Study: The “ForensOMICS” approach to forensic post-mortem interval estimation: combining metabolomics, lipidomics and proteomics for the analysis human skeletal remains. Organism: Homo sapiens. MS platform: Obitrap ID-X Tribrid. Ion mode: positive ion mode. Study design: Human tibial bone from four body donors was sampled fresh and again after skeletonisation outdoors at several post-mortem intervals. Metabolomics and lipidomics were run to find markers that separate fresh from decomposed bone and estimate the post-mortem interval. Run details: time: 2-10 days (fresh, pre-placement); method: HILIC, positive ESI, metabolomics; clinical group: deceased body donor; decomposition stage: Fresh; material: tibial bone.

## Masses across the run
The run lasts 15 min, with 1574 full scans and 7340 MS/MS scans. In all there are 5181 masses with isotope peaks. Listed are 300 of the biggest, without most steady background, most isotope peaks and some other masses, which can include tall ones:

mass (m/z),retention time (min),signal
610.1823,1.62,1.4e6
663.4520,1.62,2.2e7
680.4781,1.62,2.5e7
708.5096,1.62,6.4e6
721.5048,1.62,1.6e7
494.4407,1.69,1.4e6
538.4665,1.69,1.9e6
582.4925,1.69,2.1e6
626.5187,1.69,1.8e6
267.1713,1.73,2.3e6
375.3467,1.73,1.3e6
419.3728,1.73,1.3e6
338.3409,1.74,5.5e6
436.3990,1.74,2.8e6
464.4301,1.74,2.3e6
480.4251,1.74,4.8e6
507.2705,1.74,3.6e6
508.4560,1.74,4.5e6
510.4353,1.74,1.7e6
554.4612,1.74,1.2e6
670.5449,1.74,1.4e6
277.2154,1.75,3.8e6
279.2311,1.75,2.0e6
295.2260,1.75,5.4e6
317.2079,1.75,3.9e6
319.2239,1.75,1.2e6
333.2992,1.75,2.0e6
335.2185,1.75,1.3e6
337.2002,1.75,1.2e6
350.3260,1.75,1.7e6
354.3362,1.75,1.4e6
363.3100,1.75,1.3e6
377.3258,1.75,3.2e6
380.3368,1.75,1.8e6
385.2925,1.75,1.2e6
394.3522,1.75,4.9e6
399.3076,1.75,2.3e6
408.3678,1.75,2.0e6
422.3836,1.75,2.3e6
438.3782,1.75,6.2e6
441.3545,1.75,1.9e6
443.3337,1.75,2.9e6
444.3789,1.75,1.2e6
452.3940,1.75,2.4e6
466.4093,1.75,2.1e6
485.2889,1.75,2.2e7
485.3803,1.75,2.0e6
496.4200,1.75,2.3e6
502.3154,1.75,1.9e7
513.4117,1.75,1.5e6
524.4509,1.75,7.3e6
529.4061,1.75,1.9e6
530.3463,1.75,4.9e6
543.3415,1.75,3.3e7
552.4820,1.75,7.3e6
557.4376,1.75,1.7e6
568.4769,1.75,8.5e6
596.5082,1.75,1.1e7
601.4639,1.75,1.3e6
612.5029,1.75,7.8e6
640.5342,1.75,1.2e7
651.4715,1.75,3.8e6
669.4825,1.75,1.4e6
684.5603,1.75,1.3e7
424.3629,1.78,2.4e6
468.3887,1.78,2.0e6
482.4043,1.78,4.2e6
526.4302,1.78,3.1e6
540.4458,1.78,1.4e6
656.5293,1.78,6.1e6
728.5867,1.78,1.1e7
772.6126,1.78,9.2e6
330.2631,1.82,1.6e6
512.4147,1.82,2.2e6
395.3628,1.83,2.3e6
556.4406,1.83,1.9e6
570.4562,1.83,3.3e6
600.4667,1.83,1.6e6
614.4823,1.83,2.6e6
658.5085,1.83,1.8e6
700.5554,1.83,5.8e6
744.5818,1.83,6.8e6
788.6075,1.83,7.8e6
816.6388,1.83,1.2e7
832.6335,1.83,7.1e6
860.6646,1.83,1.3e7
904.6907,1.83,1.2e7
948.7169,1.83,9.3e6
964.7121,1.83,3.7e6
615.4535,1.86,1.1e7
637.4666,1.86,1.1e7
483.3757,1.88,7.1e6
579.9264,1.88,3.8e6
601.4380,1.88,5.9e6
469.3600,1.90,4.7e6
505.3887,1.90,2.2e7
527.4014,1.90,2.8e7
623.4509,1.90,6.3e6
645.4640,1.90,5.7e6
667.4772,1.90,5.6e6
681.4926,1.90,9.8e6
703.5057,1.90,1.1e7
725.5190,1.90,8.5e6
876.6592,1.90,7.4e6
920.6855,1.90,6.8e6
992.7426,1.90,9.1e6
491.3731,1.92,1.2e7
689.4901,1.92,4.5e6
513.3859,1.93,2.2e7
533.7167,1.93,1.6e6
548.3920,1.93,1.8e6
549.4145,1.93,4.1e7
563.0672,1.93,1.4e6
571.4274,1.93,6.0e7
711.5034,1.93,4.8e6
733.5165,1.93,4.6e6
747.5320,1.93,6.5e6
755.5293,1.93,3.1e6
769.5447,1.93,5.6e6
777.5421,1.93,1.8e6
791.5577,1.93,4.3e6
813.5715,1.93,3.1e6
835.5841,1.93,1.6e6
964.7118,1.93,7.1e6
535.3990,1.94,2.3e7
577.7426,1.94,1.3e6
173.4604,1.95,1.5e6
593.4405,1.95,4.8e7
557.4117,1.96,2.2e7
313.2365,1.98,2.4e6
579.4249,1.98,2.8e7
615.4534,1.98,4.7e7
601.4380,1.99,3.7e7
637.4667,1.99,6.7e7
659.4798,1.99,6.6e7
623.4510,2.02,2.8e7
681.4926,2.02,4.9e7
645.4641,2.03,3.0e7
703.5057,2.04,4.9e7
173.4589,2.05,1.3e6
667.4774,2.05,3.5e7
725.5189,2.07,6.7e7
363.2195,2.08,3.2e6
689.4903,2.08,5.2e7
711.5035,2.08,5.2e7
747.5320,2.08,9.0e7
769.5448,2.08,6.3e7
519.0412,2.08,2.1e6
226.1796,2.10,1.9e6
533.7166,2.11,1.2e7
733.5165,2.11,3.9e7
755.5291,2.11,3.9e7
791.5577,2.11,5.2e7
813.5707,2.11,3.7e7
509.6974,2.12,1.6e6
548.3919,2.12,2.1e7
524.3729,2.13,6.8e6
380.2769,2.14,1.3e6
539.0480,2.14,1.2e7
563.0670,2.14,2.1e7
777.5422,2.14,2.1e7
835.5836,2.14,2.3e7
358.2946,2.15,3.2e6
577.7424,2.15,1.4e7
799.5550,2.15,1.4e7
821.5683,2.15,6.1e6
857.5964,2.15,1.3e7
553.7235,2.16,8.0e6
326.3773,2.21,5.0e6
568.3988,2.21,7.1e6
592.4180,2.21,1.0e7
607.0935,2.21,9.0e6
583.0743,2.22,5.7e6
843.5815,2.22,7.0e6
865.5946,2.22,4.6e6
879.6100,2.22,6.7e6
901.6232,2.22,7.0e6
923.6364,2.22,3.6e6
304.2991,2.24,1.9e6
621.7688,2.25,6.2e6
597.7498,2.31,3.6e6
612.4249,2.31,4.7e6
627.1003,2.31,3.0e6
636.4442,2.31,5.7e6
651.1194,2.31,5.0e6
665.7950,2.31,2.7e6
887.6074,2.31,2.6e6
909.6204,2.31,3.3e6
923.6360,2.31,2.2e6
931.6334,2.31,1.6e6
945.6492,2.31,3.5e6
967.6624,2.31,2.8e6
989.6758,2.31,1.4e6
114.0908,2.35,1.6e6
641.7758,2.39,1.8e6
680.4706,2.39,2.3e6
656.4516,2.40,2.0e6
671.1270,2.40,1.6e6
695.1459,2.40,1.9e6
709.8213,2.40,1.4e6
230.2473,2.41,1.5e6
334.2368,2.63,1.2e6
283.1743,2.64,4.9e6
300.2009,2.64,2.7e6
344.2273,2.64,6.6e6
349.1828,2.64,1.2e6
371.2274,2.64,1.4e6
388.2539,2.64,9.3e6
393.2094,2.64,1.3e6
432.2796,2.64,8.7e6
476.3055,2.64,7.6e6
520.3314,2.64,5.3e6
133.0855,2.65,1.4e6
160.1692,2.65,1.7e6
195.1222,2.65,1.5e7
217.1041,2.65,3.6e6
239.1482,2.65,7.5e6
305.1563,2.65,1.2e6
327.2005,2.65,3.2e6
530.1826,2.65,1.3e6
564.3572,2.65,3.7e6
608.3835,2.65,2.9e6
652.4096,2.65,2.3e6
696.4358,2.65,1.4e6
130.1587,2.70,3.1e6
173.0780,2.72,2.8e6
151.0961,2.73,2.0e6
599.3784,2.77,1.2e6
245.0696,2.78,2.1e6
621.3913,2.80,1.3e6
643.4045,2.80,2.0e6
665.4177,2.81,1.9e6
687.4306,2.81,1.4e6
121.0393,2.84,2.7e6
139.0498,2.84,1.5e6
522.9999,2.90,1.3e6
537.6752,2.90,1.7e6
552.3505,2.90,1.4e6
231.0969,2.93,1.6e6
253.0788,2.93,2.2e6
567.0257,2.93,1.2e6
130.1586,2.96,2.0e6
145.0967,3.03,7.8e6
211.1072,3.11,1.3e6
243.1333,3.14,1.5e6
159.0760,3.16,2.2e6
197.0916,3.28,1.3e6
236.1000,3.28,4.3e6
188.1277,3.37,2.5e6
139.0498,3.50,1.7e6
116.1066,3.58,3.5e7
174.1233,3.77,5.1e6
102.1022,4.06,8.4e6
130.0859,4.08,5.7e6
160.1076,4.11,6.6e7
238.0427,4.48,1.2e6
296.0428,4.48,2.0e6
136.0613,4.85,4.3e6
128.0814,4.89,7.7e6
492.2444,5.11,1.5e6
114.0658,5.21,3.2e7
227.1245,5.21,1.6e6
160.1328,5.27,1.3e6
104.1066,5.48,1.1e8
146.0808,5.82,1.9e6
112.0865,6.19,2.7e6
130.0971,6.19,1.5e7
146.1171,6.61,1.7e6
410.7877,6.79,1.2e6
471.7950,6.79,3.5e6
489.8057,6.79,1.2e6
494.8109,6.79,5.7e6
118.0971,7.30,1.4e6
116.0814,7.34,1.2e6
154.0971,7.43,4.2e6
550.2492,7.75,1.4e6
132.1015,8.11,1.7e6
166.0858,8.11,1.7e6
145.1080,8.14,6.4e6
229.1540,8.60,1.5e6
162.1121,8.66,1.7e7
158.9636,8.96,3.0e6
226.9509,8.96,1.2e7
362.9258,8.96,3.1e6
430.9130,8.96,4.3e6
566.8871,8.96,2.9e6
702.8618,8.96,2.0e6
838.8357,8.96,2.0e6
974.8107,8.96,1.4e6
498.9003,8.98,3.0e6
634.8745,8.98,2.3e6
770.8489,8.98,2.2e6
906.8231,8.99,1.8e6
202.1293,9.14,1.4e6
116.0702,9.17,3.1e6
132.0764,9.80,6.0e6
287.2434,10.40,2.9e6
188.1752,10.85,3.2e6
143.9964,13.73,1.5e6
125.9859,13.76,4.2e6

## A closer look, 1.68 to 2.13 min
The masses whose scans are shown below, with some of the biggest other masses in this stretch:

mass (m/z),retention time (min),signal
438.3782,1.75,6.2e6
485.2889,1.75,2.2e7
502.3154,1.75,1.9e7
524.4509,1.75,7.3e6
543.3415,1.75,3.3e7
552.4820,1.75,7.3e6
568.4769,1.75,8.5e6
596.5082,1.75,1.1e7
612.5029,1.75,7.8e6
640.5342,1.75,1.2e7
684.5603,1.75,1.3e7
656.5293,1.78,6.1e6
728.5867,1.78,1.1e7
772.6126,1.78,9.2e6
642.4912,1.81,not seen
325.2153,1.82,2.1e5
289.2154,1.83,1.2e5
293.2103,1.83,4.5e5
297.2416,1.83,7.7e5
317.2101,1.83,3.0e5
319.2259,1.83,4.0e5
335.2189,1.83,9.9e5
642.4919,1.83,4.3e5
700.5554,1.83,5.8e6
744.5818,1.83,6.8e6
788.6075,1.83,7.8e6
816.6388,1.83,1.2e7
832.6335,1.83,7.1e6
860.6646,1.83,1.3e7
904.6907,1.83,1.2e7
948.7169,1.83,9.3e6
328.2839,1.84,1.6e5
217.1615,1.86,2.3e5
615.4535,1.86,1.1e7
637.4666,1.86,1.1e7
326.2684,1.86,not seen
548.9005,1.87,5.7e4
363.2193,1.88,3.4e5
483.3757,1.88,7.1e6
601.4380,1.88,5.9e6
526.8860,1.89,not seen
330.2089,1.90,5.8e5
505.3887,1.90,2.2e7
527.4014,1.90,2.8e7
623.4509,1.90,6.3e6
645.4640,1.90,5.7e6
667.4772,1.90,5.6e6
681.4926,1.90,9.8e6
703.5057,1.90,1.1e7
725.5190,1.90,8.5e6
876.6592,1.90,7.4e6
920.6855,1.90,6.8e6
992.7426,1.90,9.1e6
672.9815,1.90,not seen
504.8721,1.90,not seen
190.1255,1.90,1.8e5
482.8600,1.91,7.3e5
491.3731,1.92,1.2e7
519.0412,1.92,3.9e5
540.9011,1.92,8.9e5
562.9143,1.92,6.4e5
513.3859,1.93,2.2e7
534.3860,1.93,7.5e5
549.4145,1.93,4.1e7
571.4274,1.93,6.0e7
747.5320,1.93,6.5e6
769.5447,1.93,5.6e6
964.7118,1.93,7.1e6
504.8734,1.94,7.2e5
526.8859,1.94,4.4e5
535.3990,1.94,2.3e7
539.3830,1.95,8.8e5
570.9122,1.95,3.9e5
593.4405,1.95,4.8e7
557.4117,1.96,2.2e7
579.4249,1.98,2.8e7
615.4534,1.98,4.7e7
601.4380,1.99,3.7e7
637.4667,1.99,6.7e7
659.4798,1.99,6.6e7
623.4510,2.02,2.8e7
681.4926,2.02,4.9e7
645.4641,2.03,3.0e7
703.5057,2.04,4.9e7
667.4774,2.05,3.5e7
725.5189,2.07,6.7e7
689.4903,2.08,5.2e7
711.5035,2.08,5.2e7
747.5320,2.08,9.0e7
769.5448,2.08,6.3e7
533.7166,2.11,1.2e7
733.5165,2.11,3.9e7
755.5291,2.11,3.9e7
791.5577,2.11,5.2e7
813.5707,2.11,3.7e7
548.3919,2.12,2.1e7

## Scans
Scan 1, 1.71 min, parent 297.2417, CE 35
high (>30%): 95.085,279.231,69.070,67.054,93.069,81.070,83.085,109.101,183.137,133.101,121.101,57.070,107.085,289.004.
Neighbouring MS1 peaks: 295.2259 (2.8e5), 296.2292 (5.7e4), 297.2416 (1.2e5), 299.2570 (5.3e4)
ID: Composition C18H33O3+; not identified further. This scan alone may not settle the call.
Annotated peaks: 57.070 C4H9+; 67.054 C5H7+; 69.070 C5H9+; 81.070 C6H9+; 83.085 C6H11+; 93.069 C7H9+; 95.085 C7H11+; 107.085 C8H11+; 109.101 C8H13+; 121.101 C9H13+; 133.101 C10H13+; 183.137 C11H19O2+; 279.231 C18H31O2+ (loss of H2O)

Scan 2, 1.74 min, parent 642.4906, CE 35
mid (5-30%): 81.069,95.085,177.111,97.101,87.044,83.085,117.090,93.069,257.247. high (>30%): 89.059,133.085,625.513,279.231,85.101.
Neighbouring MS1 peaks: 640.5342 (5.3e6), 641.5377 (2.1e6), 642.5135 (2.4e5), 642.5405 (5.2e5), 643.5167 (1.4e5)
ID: Ion formula probably C36H68NO8+. This scan alone may not settle the call.
Annotated peaks: 81.069 C6H9+; 83.085 C6H11+; 85.101 C6H13+; 87.044 C4H7O2+; 93.069 C7H9+; 95.085 C7H11+; 97.101 C7H13+; 117.090 C6H13O2+; 257.247 C16H33O2+; 279.231 C18H31O2+

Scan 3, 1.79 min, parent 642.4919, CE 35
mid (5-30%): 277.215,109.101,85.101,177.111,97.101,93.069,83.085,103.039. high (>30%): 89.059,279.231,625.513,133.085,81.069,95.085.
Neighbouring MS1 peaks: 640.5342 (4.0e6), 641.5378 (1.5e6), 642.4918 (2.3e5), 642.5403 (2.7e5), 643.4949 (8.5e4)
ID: Ion formula probably C36H68NO8+. This scan alone may not settle the call. The spectrum may be mixed.
Annotated peaks: 81.069 C6H9+; 83.085 C6H11+; 85.101 C6H13+; 93.069 C7H9+; 95.085 C7H11+; 97.101 C7H13+; 103.039 C4H7O3+; 109.101 C8H13+; 277.215 C18H29O2+; 279.231 C18H31O2+

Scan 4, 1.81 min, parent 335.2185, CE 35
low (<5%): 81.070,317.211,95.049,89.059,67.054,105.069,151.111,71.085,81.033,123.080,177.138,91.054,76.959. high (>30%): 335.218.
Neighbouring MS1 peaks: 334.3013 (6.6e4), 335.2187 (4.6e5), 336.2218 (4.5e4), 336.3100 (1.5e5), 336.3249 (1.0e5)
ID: C18H32NaO4+; most likely C18H32O4 as [M+Na]+. No structure assigned. This ion alone may not settle the call.
Annotated peaks: 67.054 C5H7+; 71.085 C5H11+; 81.033 C5H5O+; 81.070 C6H9+; 91.054 C7H7+; 95.049 C6H7O+; 105.069 C8H9+; 123.080 C8H11O+; 151.111 C10H15O+; 335.218 C18H32NaO4+ precursor

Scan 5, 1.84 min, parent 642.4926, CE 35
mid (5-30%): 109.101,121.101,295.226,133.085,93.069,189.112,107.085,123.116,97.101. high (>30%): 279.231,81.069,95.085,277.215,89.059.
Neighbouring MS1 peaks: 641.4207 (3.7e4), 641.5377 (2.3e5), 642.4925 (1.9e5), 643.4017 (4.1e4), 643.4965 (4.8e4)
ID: Comes out with scan 4, and together they fit one molecule, C18H32O4, as [M+Na]+ there and [2M+NH4]+ here. The ion is then C36H68NO8+.
Annotated peaks: 81.069 C6H9+; 93.069 C7H9+; 95.085 C7H11+; 97.101 C7H13+; 107.085 C8H11+; 109.101 C8H13+; 121.101 C9H13+; 123.116 C9H15+; 189.112 C9H17O4+; 277.215 C18H29O2+; 279.231 C18H31O2+; 295.226 C18H31O3+

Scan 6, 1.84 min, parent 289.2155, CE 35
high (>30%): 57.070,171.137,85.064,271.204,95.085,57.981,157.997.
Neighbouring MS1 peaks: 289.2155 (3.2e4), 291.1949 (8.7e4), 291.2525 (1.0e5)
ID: Composition C19H29O2+; not identified further.
Annotated peaks: 57.070 C4H9+; 85.064 C5H9O+; 95.085 C7H11+; 171.137 C10H19O2+; 271.204 C19H27O+ (loss of H2O)

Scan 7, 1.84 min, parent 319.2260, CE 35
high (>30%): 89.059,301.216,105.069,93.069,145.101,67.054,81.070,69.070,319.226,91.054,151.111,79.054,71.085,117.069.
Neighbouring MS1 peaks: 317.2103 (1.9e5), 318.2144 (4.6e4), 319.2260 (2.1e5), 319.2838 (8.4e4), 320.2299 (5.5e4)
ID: Composition C20H31O3+; not identified further.
Annotated peaks: 67.054 C5H7+; 69.070 C5H9+; 71.085 C5H11+; 79.054 C6H7+; 81.070 C6H9+; 91.054 C7H7+; 93.069 C7H9+; 105.069 C8H9+; 117.069 C9H9+; 145.101 C11H13+; 151.111 C10H15O+; 301.216 C20H29O2+ (loss of H2O); 319.226 C20H31O3+ precursor

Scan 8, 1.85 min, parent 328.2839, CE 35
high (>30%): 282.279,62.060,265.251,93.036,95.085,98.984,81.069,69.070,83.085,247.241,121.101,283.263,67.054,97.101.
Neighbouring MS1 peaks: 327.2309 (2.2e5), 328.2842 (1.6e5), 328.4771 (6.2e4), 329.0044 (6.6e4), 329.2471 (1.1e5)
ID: C19H38NO3+; most likely C19H37NO3 as [M+H]+. No structure assigned.
Annotated peaks: 62.060 C2H8NO+; 67.054 C5H7+; 69.070 C5H9+; 81.069 C6H9+; 83.085 C6H11+; 95.085 C7H11+; 97.101 C7H13+; 121.101 C9H13+; 247.241 C18H31+; 265.251 C18H33O+ (loss of CH5NO2); 282.279 C18H36NO+ (loss of CH2O2)

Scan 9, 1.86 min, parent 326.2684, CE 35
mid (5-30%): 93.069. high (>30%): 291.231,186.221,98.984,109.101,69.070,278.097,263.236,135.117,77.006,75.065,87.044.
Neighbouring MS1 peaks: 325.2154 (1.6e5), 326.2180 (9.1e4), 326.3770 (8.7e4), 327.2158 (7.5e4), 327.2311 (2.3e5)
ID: Ion formula probably C19H36NO3+.
Annotated peaks: 69.070 C5H9+; 87.044 C4H7O2+; 93.069 C7H9+; 109.101 C8H13+; 135.117 C10H15+; 186.221 C12H28N+; 263.236 C18H31O+ (loss of CH5NO2); 291.231 C19H31O2+ (loss of H2O + NH3)

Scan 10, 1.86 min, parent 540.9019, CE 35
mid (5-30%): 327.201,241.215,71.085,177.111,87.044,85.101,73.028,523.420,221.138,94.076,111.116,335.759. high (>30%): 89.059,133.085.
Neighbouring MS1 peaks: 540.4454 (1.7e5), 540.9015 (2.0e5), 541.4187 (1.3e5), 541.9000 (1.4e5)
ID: Likely multiply charged ion. This ion alone may not settle the call. The spectrum may be mixed.

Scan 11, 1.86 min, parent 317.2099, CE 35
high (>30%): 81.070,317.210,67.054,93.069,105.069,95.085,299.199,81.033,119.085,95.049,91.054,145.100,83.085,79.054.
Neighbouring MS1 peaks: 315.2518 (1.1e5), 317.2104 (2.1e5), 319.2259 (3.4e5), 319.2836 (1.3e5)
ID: Composition C20H29O3+; not identified further.
Annotated peaks: 67.054 C5H7+; 79.054 C6H7+; 81.033 C5H5O+; 81.070 C6H9+; 83.085 C6H11+; 91.054 C7H7+; 93.069 C7H9+; 95.049 C6H7O+; 95.085 C7H11+; 105.069 C8H9+; 119.085 C9H11+; 145.100 C11H13+; 299.199 C20H27O2+ (loss of H2O); 317.210 C20H29O3+ precursor

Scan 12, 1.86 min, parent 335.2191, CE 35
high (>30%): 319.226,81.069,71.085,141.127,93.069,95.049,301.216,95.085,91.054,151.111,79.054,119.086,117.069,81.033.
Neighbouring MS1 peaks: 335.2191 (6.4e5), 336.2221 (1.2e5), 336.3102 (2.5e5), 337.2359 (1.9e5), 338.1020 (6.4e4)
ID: C18H32NaO4+; most likely C18H32O4 as [M+Na]+. No structure assigned. This ion alone may not settle the call.
Annotated peaks: 71.085 C5H11+; 79.054 C6H7+; 81.033 C5H5O+; 81.069 C6H9+; 91.054 C7H7+; 93.069 C7H9+; 95.049 C6H7O+; 95.085 C7H11+; 117.069 C9H9+; 119.086 C9H11+; 141.127 C9H17O+; 151.111 C10H15O+

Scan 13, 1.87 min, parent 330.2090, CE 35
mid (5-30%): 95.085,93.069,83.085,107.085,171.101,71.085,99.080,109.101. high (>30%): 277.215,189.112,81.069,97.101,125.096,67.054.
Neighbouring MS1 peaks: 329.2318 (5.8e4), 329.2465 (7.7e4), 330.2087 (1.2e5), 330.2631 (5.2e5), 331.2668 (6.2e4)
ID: Formula: undetermined. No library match. The spectrum may be mixed.

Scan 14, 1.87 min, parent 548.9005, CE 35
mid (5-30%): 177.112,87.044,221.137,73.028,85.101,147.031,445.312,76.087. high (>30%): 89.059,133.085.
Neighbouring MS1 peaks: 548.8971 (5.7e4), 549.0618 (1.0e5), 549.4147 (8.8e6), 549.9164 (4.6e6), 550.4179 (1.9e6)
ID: Formula: undetermined. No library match. The spectrum may be mixed.

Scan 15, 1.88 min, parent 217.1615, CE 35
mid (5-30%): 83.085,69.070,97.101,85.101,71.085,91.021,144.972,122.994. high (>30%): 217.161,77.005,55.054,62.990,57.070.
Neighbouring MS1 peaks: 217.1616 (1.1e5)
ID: C12H25OS+; most likely C12H24OS as [M+H]+. No structure assigned.
Annotated peaks: 55.054 C4H7+; 57.070 C4H9+; 62.990 CH3OS+; 69.070 C5H9+; 71.085 C5H11+; 77.005 C2H5OS+; 83.085 C6H11+; 85.101 C6H13+; 91.021 C3H7OS+; 97.101 C7H13+; 217.161 C12H25OS+ precursor
Possible structures for C12H24OS [M+H]+ (probability): CCCCCCCCCCCC=S=O (in silico): 0.10; something else: 0.90

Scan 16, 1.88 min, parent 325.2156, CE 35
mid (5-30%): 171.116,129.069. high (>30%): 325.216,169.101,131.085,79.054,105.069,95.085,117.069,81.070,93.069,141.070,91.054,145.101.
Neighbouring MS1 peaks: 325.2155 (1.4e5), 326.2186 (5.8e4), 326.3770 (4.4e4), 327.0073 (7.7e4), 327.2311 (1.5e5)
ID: Composition C22H29O2+; not identified further.
Annotated peaks: 79.054 C6H7+; 81.070 C6H9+; 91.054 C7H7+; 93.069 C7H9+; 95.085 C7H11+; 105.069 C8H9+; 117.069 C9H9+; 129.069 C10H9+; 131.085 C10H11+; 141.070 C11H9+; 145.101 C11H13+; 169.101 C13H13+; 171.116 C13H15+; 325.216 C22H29O2+ precursor

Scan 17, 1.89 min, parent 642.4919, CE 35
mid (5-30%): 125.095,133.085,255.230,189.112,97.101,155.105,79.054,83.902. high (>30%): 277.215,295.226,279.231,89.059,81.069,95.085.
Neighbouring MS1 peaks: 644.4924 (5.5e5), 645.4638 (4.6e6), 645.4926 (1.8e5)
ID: Ion formula probably C36H68NO8+.
Annotated peaks: 79.054 C6H7+; 81.069 C6H9+; 95.085 C7H11+; 97.101 C7H13+; 125.095 C8H13O+; 155.105 C9H15O2+; 255.230 C16H31O2+; 277.215 C18H29O2+; 279.231 C18H31O2+; 295.226 C18H31O3+

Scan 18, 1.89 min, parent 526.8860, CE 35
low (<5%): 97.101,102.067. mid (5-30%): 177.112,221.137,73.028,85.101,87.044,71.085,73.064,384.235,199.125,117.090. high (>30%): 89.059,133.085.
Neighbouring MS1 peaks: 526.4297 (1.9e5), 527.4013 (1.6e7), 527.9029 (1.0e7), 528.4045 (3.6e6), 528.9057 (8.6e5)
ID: Formula: undetermined. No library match.

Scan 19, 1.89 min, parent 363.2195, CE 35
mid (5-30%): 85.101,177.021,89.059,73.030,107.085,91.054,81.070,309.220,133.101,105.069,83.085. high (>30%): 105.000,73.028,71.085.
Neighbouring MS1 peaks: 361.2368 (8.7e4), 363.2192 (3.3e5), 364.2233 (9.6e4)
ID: Ion formula probably C18H35O5S+. This scan alone may not settle the call.
Annotated peaks: 71.085 C5H11+; 73.028 C3H5O2+; 81.070 C6H9+; 83.085 C6H11+; 85.101 C6H13+; 91.054 C7H7+; 105.000 C3H5O2S+; 105.069 C8H9+; 107.085 C8H11+; 133.101 C10H13+; 177.021 C6H9O4S+
Possible structures for C18H34O5S [M+H]+ (probability): CCCCCCCCCCCCOC(=O)CCS(=O)CCC(=O)O (in silico): 0.12; something else: 0.88

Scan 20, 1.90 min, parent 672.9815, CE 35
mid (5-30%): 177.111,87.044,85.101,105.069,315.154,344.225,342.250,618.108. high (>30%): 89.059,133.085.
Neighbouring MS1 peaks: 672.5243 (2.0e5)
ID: Formula: undetermined. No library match.

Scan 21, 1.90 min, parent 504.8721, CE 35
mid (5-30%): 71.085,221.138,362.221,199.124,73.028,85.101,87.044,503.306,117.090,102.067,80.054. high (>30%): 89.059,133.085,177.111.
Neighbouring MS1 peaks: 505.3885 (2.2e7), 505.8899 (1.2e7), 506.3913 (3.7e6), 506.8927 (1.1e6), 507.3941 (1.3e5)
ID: Formula: undetermined. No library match.

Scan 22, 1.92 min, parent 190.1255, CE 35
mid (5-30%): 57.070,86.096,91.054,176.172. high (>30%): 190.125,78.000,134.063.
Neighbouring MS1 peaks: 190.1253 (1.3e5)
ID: C9H20NOS+; most likely C9H19NOS as [M+H]+. No structure assigned.
Annotated peaks: 57.070 C4H9+; 78.000 CH4NOS+; 86.096 C5H12N+; 91.054 C7H7+; 134.063 C5H12NOS+ (loss of C4H8); 190.125 C9H20NOS+ precursor

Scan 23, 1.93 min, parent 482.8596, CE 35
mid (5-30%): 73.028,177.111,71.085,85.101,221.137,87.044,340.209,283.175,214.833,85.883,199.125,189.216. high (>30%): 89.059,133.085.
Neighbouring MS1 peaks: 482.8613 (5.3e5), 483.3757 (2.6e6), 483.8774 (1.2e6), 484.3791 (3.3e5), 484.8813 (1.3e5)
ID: Formula: undetermined. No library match. The spectrum may be mixed.

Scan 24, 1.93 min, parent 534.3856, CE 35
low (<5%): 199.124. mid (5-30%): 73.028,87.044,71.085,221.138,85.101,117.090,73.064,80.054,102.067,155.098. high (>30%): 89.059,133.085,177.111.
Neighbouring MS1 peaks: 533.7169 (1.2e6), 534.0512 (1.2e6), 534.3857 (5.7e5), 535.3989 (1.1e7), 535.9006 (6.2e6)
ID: Formula: undetermined. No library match. The spectrum may be mixed.

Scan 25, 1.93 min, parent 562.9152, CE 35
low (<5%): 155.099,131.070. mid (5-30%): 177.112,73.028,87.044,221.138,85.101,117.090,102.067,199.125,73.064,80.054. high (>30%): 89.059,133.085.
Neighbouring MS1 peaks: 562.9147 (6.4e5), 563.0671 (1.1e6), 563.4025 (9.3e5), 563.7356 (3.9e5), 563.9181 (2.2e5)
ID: Formula: undetermined. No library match. The spectrum may be mixed.

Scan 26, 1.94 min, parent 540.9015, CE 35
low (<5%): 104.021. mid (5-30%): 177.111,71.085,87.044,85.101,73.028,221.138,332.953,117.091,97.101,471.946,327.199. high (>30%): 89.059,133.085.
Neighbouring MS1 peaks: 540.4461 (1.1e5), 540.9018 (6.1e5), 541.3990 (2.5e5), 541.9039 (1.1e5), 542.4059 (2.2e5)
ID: Likely multiply charged ion. This ion alone may not settle the call.

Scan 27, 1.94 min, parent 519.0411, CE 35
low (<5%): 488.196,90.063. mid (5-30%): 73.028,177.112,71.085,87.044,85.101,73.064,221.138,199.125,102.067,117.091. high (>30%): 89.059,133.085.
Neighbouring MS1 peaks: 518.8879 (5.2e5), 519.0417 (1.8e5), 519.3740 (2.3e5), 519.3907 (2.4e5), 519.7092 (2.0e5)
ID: Formula: undetermined. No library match. The spectrum may be mixed.

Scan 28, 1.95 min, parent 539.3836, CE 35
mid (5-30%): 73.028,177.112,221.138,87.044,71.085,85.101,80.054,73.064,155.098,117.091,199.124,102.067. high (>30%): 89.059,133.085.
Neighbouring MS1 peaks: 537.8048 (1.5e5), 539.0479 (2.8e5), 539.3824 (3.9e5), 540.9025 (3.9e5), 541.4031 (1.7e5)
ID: Formula: undetermined. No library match.

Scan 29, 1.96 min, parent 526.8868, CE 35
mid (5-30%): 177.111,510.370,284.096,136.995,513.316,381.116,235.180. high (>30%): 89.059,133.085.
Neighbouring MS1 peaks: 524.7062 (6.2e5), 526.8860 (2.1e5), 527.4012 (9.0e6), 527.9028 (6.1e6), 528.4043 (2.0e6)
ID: Formula: undetermined. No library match. The spectrum may be mixed.

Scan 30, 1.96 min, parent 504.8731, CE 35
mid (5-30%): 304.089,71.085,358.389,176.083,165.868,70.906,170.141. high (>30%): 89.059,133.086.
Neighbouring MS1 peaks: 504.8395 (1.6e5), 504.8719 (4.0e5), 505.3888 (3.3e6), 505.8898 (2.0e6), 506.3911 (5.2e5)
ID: Formula: undetermined. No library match. The spectrum may be mixed.

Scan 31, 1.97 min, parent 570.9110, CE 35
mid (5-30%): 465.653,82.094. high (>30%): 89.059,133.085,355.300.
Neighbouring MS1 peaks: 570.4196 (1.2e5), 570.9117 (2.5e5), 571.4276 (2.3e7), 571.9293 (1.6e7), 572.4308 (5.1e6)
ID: Formula: undetermined. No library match. The spectrum may be mixed.

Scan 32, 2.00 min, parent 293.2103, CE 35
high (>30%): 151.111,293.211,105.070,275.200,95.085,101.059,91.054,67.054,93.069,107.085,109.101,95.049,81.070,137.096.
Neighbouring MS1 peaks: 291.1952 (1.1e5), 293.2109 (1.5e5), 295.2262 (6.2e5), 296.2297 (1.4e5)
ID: Composition C18H29O3+; not identified further. This scan alone may not settle the call.
Annotated peaks: 67.054 C5H7+; 81.070 C6H9+; 91.054 C7H7+; 93.069 C7H9+; 95.049 C6H7O+; 95.085 C7H11+; 101.059 C5H9O2+; 105.070 C8H9+; 107.085 C8H11+; 109.101 C8H13+; 137.096 C9H13O+; 151.111 C10H15O+; 275.200 C18H27O2+ (loss of H2O); 293.211 C18H29O3+ precursor

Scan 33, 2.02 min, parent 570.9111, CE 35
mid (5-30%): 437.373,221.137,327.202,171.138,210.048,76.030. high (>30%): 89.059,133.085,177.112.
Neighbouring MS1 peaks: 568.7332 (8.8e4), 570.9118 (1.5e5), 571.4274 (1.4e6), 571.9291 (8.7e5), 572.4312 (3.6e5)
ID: Formula: undetermined. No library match. The spectrum may be mixed.

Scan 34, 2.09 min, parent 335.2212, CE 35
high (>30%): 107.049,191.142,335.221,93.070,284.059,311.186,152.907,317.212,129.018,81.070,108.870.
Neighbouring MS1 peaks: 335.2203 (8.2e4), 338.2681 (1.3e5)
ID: Composition C20H31O4+; not identified further.
Annotated peaks: 81.070 C6H9+; 93.070 C7H9+; 107.049 C7H7O+; 129.018 C5H5O4+; 191.142 C13H19O+; 335.221 C20H31O4+ precursor

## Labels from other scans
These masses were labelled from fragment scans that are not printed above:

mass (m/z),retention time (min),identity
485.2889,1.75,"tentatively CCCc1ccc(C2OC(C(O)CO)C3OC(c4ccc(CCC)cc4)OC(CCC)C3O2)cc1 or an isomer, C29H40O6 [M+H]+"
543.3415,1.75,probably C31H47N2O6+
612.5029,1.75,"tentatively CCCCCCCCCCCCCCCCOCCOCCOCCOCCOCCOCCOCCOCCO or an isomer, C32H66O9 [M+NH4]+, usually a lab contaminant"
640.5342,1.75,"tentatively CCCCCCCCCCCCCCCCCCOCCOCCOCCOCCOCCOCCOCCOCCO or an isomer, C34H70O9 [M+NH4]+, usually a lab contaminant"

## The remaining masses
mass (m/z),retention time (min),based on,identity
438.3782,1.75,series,"probably a PEG-type polymer or detergent, in a series 44.026 Da apart in neutral mass"
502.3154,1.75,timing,probably [M+NH4]+ of the molecule that gives 485.2889 (C29H40O6)
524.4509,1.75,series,"probably a PEG-type polymer or detergent, in a series 44.026 Da apart in neutral mass"
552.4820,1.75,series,"probably a PEG-type polymer or detergent, in a series 44.026 Da apart in neutral mass"
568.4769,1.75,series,"probably a PEG-type polymer or detergent, in a series 44.026 Da apart in neutral mass"
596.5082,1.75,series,"probably a PEG-type polymer or detergent, in a series 44.026 Da apart in neutral mass"
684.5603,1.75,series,"probably a PEG-type polymer or detergent, in a series 44.026 Da apart in neutral mass"
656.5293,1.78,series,"probably a PEG-type polymer or detergent, in a series 44.026 Da apart in neutral mass"
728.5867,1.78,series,"probably a PEG-type polymer or detergent, in a series 44.026 Da apart in neutral mass"
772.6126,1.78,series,"probably a PEG-type polymer or detergent, in a series 44.026 Da apart in neutral mass"
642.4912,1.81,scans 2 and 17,"tentatively C36H68NO8+ (not in the survey scan, so doubtful)"
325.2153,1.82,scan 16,C22H29O2+
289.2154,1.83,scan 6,C19H29O2+
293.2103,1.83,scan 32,probably C18H29O3+
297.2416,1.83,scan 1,probably C18H33O3+
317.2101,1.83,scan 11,C20H29O3+
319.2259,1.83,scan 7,C20H31O3+
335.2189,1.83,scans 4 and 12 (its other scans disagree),probably C18H32O4 [M+Na]+
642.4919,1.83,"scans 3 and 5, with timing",probably [2M+NH4]+ of the molecule that gives 335.2189 (C18H32O4)
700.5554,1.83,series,"probably a PEG-type polymer or detergent, in a series 44.026 Da apart in neutral mass"
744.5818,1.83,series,"probably a PEG-type polymer or detergent, in a series 44.026 Da apart in neutral mass"
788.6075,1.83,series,"probably a PEG-type polymer or detergent, in a series 44.026 Da apart in neutral mass"
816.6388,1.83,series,"probably a PEG-type polymer or detergent, in a series 44.026 Da apart in neutral mass"
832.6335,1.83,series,"probably a PEG-type polymer or detergent, in a series 44.026 Da apart in neutral mass"
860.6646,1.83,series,"probably a PEG-type polymer or detergent, in a series 44.026 Da apart in neutral mass"
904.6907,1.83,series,"probably a PEG-type polymer or detergent, in a series 44.026 Da apart in neutral mass"
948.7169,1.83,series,"probably a PEG-type polymer or detergent, in a series 44.026 Da apart in neutral mass"
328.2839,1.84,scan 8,probably C19H37NO3 [M+H]+
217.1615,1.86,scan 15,probably C12H24OS [M+H]+
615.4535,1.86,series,"probably a PEG-type polymer or detergent, in a series 44.026 Da apart in neutral mass"
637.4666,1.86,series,"probably a PEG-type polymer or detergent, in a series 44.026 Da apart in neutral mass"
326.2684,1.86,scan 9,"tentatively C19H36NO3+ (not in the survey scan, so doubtful)"
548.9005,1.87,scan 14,unlabelled
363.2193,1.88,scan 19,tentatively C18H35O5S+
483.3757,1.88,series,"probably a PEG-type polymer or detergent, in a series 44.026 Da apart in neutral mass"
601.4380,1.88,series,"probably a PEG-type polymer or detergent, in a series 44.026 Da apart in neutral mass"
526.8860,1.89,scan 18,unlabelled
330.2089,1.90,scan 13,unlabelled
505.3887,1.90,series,"probably a PEG-type polymer or detergent, in a series 44.026 Da apart in neutral mass"
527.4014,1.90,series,"probably a PEG-type polymer or detergent, in a series 44.026 Da apart in neutral mass"
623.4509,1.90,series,"probably a PEG-type polymer or detergent, in a series 44.026 Da apart in neutral mass"
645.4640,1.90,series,"probably a PEG-type polymer or detergent, in a series 44.026 Da apart in neutral mass"
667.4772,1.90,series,"probably a PEG-type polymer or detergent, in a series 44.026 Da apart in neutral mass"
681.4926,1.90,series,"probably a PEG-type polymer or detergent, in a series 44.026 Da apart in neutral mass"
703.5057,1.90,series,"probably a PEG-type polymer or detergent, in a series 44.026 Da apart in neutral mass"
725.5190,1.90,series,"probably a PEG-type polymer or detergent, in a series 44.026 Da apart in neutral mass"
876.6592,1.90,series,"probably a PEG-type polymer or detergent, in a series 44.026 Da apart in neutral mass"
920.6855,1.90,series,"probably a PEG-type polymer or detergent, in a series 44.026 Da apart in neutral mass"
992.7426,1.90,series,"probably a PEG-type polymer or detergent, in a series 44.026 Da apart in neutral mass"
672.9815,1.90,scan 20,unlabelled
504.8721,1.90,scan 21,unlabelled
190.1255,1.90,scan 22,probably C9H19NOS [M+H]+
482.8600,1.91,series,"probably a PEG-type polymer or detergent, in a series 44.026 Da apart in neutral mass"
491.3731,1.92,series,"probably a PEG-type polymer or detergent, in a series 44.026 Da apart in neutral mass"
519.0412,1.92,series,"probably a PEG-type polymer or detergent, in a series 44.026 Da apart in neutral mass"
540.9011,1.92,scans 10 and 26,"probably a multiply charged ion, in a PEG-type series, so probably a contaminant"
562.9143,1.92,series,"probably a PEG-type polymer or detergent, in a series 44.026 Da apart in neutral mass"
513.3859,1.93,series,"probably a PEG-type polymer or detergent, in a series 44.026 Da apart in neutral mass"
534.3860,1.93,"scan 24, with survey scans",probably an isotope peak of 533.7167
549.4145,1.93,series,"probably a PEG-type polymer or detergent, in a series 44.026 Da apart in neutral mass"
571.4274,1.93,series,"probably a PEG-type polymer or detergent, in a series 44.026 Da apart in neutral mass"
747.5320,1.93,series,"probably a PEG-type polymer or detergent, in a series 44.026 Da apart in neutral mass"
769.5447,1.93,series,"probably a PEG-type polymer or detergent, in a series 44.026 Da apart in neutral mass"
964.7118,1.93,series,"probably a PEG-type polymer or detergent, in a series 44.026 Da apart in neutral mass"
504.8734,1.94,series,"probably a PEG-type polymer or detergent, in a series 44.026 Da apart in neutral mass"
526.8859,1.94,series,"probably a PEG-type polymer or detergent, in a series 44.026 Da apart in neutral mass"
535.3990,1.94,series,"probably a PEG-type polymer or detergent, in a series 44.026 Da apart in neutral mass"
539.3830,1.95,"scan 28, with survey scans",probably an isotope peak of 539.0483
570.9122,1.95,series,"probably a PEG-type polymer or detergent, in a series 44.026 Da apart in neutral mass"
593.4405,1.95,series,"probably a PEG-type polymer or detergent, in a series 44.026 Da apart in neutral mass"
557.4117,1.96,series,"probably a PEG-type polymer or detergent, in a series 44.026 Da apart in neutral mass"
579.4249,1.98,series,"probably a PEG-type polymer or detergent, in a series 44.026 Da apart in neutral mass"
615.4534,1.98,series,"probably a PEG-type polymer or detergent, in a series 44.026 Da apart in neutral mass"
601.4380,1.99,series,"probably a PEG-type polymer or detergent, in a series 44.026 Da apart in neutral mass"
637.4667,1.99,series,"probably a PEG-type polymer or detergent, in a series 44.026 Da apart in neutral mass"
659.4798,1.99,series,"probably a PEG-type polymer or detergent, in a series 44.026 Da apart in neutral mass"
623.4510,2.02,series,"probably a PEG-type polymer or detergent, in a series 44.026 Da apart in neutral mass"
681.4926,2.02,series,"probably a PEG-type polymer or detergent, in a series 44.026 Da apart in neutral mass"
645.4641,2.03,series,"probably a PEG-type polymer or detergent, in a series 44.026 Da apart in neutral mass"
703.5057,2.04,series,"probably a PEG-type polymer or detergent, in a series 44.026 Da apart in neutral mass"
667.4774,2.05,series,"probably a PEG-type polymer or detergent, in a series 44.026 Da apart in neutral mass"
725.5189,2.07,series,"probably a PEG-type polymer or detergent, in a series 44.026 Da apart in neutral mass"
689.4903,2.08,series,"probably a PEG-type polymer or detergent, in a series 44.026 Da apart in neutral mass"
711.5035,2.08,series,"probably a PEG-type polymer or detergent, in a series 44.026 Da apart in neutral mass"
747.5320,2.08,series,"probably a PEG-type polymer or detergent, in a series 44.026 Da apart in neutral mass"
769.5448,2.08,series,"probably a PEG-type polymer or detergent, in a series 44.026 Da apart in neutral mass"
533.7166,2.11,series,"probably a PEG-type polymer or detergent, in a series 44.026 Da apart in neutral mass"
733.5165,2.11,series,"probably a PEG-type polymer or detergent, in a series 44.026 Da apart in neutral mass"
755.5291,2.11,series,"probably a PEG-type polymer or detergent, in a series 44.026 Da apart in neutral mass"
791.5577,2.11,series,"probably a PEG-type polymer or detergent, in a series 44.026 Da apart in neutral mass"
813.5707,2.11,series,"probably a PEG-type polymer or detergent, in a series 44.026 Da apart in neutral mass"
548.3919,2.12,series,"probably a PEG-type polymer or detergent, in a series 44.026 Da apart in neutral mass"

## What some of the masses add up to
- At 1.75 min, 2 masses probably come from one molecule, tentatively CCCc1ccc(C2OC(C(O)CO)C3OC(c4ccc(CCC)cc4)OC(CCC)C3O2)cc1 or an isomer (C29H40O6): 485.2889 [M+H]+ and 502.3154 [M+NH4]+.
- At 1.83 min, 2 masses probably come from one molecule, C18H32O4: 335.2189 [M+Na]+ and 642.4919 [2M+NH4]+.